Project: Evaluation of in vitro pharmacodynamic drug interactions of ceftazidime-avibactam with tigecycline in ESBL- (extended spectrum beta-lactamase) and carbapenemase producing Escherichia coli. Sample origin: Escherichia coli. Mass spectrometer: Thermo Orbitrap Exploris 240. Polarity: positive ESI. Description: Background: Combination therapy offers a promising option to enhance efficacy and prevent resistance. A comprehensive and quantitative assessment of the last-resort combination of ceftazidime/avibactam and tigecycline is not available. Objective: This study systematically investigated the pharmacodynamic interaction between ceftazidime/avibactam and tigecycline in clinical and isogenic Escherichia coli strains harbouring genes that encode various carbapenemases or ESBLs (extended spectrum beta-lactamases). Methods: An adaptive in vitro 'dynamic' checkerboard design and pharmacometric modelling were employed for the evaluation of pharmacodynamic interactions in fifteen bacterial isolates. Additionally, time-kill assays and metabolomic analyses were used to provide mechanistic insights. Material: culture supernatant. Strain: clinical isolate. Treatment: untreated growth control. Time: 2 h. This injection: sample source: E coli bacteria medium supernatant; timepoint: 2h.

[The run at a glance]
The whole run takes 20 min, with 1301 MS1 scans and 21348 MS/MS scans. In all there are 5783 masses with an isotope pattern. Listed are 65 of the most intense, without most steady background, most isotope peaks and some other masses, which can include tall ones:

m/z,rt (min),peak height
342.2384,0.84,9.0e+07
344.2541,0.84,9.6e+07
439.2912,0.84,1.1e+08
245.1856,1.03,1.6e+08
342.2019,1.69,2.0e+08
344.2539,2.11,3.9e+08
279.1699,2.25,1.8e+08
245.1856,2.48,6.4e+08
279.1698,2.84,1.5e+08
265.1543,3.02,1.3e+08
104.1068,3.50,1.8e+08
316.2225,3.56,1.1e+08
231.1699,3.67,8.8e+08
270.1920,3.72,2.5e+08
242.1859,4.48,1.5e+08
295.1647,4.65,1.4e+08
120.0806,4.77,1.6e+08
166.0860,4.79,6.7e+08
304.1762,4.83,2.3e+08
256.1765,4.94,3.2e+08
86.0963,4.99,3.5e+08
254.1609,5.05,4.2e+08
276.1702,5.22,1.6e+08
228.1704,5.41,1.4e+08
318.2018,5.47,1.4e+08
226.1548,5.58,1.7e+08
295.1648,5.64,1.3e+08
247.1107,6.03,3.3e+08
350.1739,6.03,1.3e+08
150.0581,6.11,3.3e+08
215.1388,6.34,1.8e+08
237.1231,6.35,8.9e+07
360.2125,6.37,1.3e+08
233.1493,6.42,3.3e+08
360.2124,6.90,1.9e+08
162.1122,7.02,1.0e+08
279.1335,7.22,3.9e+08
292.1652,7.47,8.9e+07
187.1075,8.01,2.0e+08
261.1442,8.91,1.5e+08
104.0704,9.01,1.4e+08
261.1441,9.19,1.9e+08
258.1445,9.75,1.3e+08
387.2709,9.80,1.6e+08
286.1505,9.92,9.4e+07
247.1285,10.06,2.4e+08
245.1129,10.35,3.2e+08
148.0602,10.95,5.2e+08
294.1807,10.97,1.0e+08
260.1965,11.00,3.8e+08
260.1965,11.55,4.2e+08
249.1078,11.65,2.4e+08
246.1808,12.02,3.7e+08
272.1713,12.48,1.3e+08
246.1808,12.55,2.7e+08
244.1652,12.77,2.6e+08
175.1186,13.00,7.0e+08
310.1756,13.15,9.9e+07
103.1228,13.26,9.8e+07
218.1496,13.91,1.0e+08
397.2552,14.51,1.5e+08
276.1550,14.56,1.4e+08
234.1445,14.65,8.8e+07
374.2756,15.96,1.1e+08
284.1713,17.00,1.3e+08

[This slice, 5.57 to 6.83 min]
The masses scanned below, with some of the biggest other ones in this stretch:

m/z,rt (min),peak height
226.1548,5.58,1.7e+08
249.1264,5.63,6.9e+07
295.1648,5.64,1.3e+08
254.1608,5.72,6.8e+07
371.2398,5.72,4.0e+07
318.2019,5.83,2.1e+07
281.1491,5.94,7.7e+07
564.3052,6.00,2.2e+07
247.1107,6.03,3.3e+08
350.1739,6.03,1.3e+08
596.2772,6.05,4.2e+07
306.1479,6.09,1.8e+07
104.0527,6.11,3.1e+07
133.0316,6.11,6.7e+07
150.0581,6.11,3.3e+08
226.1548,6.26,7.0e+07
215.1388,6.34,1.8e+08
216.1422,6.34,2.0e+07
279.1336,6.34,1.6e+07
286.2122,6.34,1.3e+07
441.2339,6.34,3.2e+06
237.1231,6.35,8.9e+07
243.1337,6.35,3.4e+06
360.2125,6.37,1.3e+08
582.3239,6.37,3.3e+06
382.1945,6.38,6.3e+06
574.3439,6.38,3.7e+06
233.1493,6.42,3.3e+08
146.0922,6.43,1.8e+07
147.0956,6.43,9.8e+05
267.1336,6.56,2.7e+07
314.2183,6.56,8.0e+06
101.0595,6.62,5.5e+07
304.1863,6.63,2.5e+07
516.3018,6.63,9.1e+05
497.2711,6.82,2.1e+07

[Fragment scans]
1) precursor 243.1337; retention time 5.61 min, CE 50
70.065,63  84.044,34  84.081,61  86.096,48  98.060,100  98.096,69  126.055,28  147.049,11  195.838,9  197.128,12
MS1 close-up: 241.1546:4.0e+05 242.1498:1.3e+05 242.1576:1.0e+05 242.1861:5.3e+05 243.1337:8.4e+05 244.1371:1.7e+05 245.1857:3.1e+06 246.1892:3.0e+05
Ion formula C11H19N2O4+; adduct and structure open. Possibly formed in the source.
Peak assignments:
197.128 = C10H17N2O2+ loss of CH2O2
126.055 = C6H8NO2+
98.096 = C6H12N+
98.060 = C5H8NO+
86.096 = C5H12N+
84.081 = C5H10N+
84.044 = C4H6NO+
70.065 = C4H8N+

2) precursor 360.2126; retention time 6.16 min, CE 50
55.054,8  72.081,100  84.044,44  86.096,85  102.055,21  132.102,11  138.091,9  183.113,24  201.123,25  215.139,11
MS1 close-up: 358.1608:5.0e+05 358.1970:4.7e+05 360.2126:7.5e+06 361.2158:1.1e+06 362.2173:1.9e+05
Tentatively Glu-Val-Leu, CC(C)CC(NC(=O)C(NC(=O)C(N)CCC(=O)O)C(C)C)C(=O)O or a related isomer (C16H29N3O6, [M+H]+). Likely class: Polypeptides.
Peak assignments:
215.139 = C10H19N2O3+
201.123 = C9H17N2O3+
183.113 = C9H15N2O2+
138.091 = C8H12NO+
132.102 = C6H14NO2+
102.055 = C4H8NO2+
86.096 = C5H12N+
84.044 = C4H6NO+
72.081 = C4H10N+
55.054 = C4H7+

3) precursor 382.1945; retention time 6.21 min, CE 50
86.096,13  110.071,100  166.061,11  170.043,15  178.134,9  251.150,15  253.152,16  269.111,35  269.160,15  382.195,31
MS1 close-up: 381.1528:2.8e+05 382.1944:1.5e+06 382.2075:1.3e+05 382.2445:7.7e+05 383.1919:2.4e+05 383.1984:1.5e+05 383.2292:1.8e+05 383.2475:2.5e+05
Appears at about the same time as scan 2, and the two masses fit one molecule, C16H29N3O6, as [M+H]+ there and [M+Na]+ here. So this ion is probably C16H29N3NaO6+.
Structure candidates for C16H29N3O6 [M+Na]+, most likely first:
Ile-Val-Glu, CCC(C)C(N)C(=O)NC(C(=O)NC(CCC(=O)O)C(=O)O)C(C)C, p=0.14
Leu-Val-Glu, CC(C)CC(N)C(=O)NC(C(=O)NC(CCC(=O)O)C(=O)O)C(C)C, p=0.09
not listed, p=0.77
Peak assignments:
382.195 = C16H29N3NaO6+ (precursor)
269.111 = C10H18N2NaO5+
253.152 = C11H22N2NaO3+
178.134 = C10H16N3+
170.043 = C5H9NNaO4+
166.061 = C7H8N3O2+
110.071 = C5H8N3+
86.096 = C5H12N+

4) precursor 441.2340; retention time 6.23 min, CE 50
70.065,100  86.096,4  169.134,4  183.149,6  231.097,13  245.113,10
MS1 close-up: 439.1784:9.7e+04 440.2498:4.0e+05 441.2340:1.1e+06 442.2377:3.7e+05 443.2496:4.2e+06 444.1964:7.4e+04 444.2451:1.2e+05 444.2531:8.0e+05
Ion C20H33N4O7+, likely [M+H]+ of C20H32N4O7; structure open. Likely class: Polypeptides.
Structure candidates for C20H32N4O7 [M+H]+, most likely first:
CC(C)C(NC(=O)C1CCCN1)C(=O)N1CCCC1C(=O)NC(CCC(=O)O)C(=O)O (in silico), p=0.16
CC(C)C(N)C(=O)N1CCCC1C(=O)N1CCCC1C(=O)NC(CCC(=O)O)C(=O)O (in silico), p=0.03
not listed, p=0.81
Peak assignments:
245.113 = C10H17N2O5+
231.097 = C9H15N2O5+
183.149 = C10H19N2O+
70.065 = C4H8N+

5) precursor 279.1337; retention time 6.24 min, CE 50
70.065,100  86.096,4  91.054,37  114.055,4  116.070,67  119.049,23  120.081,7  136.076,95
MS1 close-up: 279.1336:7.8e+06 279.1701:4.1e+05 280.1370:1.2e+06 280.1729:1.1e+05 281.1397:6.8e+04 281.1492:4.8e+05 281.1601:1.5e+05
tyrosyl-proline, C14H18N2O4, [M+H]+, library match (level 2). SMILES NC(Cc1ccc(O)cc1)C(=O)N1CCCC1C(=O)O. Compound class: Organic acids and derivatives > Carboxylic acids and derivatives.
Peak assignments:
136.076 = C8H10NO+ tyrosine immonium
119.049 = C8H7O+
116.070 = C5H10NO2+ (piece *N1CCCC1C(=O)O)
114.055 = C5H8NO2+ (piece *N1CCCC1C(=O)O)
91.054 = C7H7+ benzyl/tropylium
86.096 = C5H12N+
70.065 = C4H8N+ pyrrolinium (proline/pyrrolidine immonium)

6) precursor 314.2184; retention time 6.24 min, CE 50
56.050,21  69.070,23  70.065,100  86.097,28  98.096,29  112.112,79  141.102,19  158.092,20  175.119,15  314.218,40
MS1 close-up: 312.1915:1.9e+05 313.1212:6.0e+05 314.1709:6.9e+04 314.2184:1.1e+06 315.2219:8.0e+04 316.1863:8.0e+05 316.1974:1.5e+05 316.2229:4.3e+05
Ion C14H28N5O3+, likely [M+H]+ of C14H27N5O3; structure open. Likely class: Carboxylic acids and derivatives.
Peak assignments:
314.218 = C14H28N5O3+ (precursor)
175.119 = C6H15N4O2+
158.092 = C6H12N3O2+
141.102 = C7H13N2O+
112.112 = C7H14N+
98.096 = C6H12N+
86.097 = C5H12N+
70.065 = C4H8N+
69.070 = C5H9+
56.050 = C3H6N+

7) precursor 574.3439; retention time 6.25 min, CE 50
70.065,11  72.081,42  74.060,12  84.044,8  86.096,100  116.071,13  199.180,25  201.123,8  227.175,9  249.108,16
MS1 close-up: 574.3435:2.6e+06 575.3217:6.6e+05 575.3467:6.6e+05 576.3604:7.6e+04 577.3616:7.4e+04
Ion formula C26H48N5O9+; adduct and structure open.
Peak assignments:
249.108 = C9H17N2O6+
227.175 = C12H23N2O2+
201.123 = C9H17N2O3+
199.180 = C11H23N2O+
116.071 = C5H10NO2+
86.096 = C5H12N+
84.044 = C4H6NO+
74.060 = C3H8NO+
72.081 = C4H10N+
70.065 = C4H8N+

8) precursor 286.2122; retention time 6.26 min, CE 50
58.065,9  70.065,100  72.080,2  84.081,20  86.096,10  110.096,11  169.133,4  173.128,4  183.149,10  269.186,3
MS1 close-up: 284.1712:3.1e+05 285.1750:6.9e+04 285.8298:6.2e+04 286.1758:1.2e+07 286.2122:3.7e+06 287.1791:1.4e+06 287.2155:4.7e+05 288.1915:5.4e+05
Ion C14H28N3O3+, likely [M+H]+ of C14H27N3O3; structure open. Likely class: Carboxylic acids and derivatives.
Peak assignments:
183.149 = C10H19N2O+
110.096 = C7H12N+
86.096 = C5H12N+
84.081 = C5H10N+
70.065 = C4H8N+
58.065 = C3H8N+

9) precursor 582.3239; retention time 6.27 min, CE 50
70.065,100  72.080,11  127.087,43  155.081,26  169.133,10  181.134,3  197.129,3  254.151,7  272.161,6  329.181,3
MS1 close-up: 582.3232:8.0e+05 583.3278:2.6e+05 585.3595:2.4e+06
Ion C26H44N7O8+, likely [M+H]+ of C26H43N7O8; structure open.
Structure candidates for C26H43N7O8 [M+H]+, most likely first:
CC(C)C(NC(=O)C1CCCN1C(=O)CN)C(=O)NCC(=O)N1CCCC1C(=O)NC(C(=O)NCC(=O)O)C(C)C (in silico), p=0.18
not listed, p=0.82
Peak assignments:
169.133 = C9H17N2O+
155.081 = C7H11N2O2+
127.087 = C6H11N2O+
72.080 = C4H10N+
70.065 = C4H8N+

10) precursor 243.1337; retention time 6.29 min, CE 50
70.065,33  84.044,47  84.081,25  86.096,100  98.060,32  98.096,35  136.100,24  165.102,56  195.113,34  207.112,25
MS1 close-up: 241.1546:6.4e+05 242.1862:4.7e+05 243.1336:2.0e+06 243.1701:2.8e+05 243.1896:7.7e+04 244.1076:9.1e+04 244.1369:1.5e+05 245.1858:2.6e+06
Ion formula C11H19N2O4+; adduct and structure open.
Peak assignments:
207.112 = C11H15N2O2+ loss of 2 H2O
195.113 = C10H15N2O2+ loss of CH4O2
165.102 = C9H13N2O+ loss of C2H6O3
136.100 = C8H12N2+•
98.096 = C6H12N+
98.060 = C5H8NO+
86.096 = C5H12N+
84.081 = C5H10N+
84.044 = C4H6NO+
70.065 = C4H8N+

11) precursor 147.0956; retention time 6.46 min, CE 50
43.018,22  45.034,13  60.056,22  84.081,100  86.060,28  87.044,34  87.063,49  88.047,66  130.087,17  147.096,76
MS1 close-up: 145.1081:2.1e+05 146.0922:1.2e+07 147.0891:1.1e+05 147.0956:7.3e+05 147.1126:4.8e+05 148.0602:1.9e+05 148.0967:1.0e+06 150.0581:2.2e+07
Ion formula C5H12N3O2+; adduct and structure open. The selected precursor is its M+1 isotope peak.

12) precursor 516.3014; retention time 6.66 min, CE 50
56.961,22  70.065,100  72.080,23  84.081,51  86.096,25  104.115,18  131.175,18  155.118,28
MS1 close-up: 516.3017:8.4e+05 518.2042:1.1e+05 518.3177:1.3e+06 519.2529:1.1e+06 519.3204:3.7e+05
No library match. No formula scored well. Low-mass fragments fit 155.118 C8H15N2O+, 86.096 C5H12N+, 84.081 C5H10N+, 72.080 C4H10N+, 70.065 C4H8N+.

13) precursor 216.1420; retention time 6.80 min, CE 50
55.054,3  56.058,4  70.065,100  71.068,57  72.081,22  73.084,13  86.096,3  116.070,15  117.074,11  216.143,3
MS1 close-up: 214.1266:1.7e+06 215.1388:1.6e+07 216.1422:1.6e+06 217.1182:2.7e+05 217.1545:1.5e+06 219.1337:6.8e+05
Ion C10H19N2O3+, likely [M+H]+ of C10H18N2O3; structure open. Likely class: Carboxylic acids and derivatives. The selected precursor is its M+1 isotope peak.

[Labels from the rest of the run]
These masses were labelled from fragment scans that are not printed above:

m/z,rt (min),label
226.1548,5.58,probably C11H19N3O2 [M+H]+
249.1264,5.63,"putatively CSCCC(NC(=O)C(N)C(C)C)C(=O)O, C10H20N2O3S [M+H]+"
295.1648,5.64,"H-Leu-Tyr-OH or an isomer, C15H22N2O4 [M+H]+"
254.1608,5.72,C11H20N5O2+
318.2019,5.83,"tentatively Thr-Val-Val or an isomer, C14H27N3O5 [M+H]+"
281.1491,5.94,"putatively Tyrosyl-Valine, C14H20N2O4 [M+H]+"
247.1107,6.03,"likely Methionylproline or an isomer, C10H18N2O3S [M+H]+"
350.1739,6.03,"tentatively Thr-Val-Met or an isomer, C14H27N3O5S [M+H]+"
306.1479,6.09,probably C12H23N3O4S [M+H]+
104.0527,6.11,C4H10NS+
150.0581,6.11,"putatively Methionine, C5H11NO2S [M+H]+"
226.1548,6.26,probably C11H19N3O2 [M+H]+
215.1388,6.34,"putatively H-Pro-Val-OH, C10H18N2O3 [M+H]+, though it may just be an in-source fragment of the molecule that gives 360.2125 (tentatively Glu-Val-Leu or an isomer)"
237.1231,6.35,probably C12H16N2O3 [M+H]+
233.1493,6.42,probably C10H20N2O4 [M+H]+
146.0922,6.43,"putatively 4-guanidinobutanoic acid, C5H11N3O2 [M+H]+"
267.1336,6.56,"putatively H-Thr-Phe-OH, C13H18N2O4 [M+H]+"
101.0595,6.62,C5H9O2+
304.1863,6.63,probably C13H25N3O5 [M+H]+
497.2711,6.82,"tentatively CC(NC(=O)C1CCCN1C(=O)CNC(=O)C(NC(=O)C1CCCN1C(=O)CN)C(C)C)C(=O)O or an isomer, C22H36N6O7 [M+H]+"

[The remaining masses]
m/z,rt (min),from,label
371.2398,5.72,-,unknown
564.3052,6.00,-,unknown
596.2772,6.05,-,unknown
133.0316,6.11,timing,probably [M+H-NH3]+ of the molecule that gives 150.0581 (putatively Methionine)
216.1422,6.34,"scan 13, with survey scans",probably an isotope peak of 215.1388
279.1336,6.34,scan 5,"putatively tyrosyl-proline, C14H18N2O4 [M+H]+"
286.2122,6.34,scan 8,probably C14H27N3O3 [M+H]+
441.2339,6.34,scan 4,probably C20H32N4O7 [M+H]+
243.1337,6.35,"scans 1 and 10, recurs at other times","C11H19N2O4+ (perhaps background, or a peak's tail)"
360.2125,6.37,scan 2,"tentatively Glu-Val-Leu or an isomer, C16H29N3O6 [M+H]+"
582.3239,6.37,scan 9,probably C26H43N7O8 [M+H]+
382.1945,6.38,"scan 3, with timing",probably [M+Na]+ of the molecule that gives 360.2125 (tentatively Glu-Val-Leu or an isomer)
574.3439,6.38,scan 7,C26H48N5O9+
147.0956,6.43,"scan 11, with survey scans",probably an isotope peak of 146.0922
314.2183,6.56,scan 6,probably C14H27N5O3 [M+H]+
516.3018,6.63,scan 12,unknown

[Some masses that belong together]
- At 6.11 min, 2 masses probably come from one molecule, putatively Methionine (C5H11NO2S): 150.0581 [M+H]+ and 133.0316 [M+H-NH3]+.
- At 6.37 min, 2 masses probably come from one molecule, tentatively Glu-Val-Leu or an isomer (C16H29N3O6): 360.2125 [M+H]+ and 382.1945 [M+Na]+.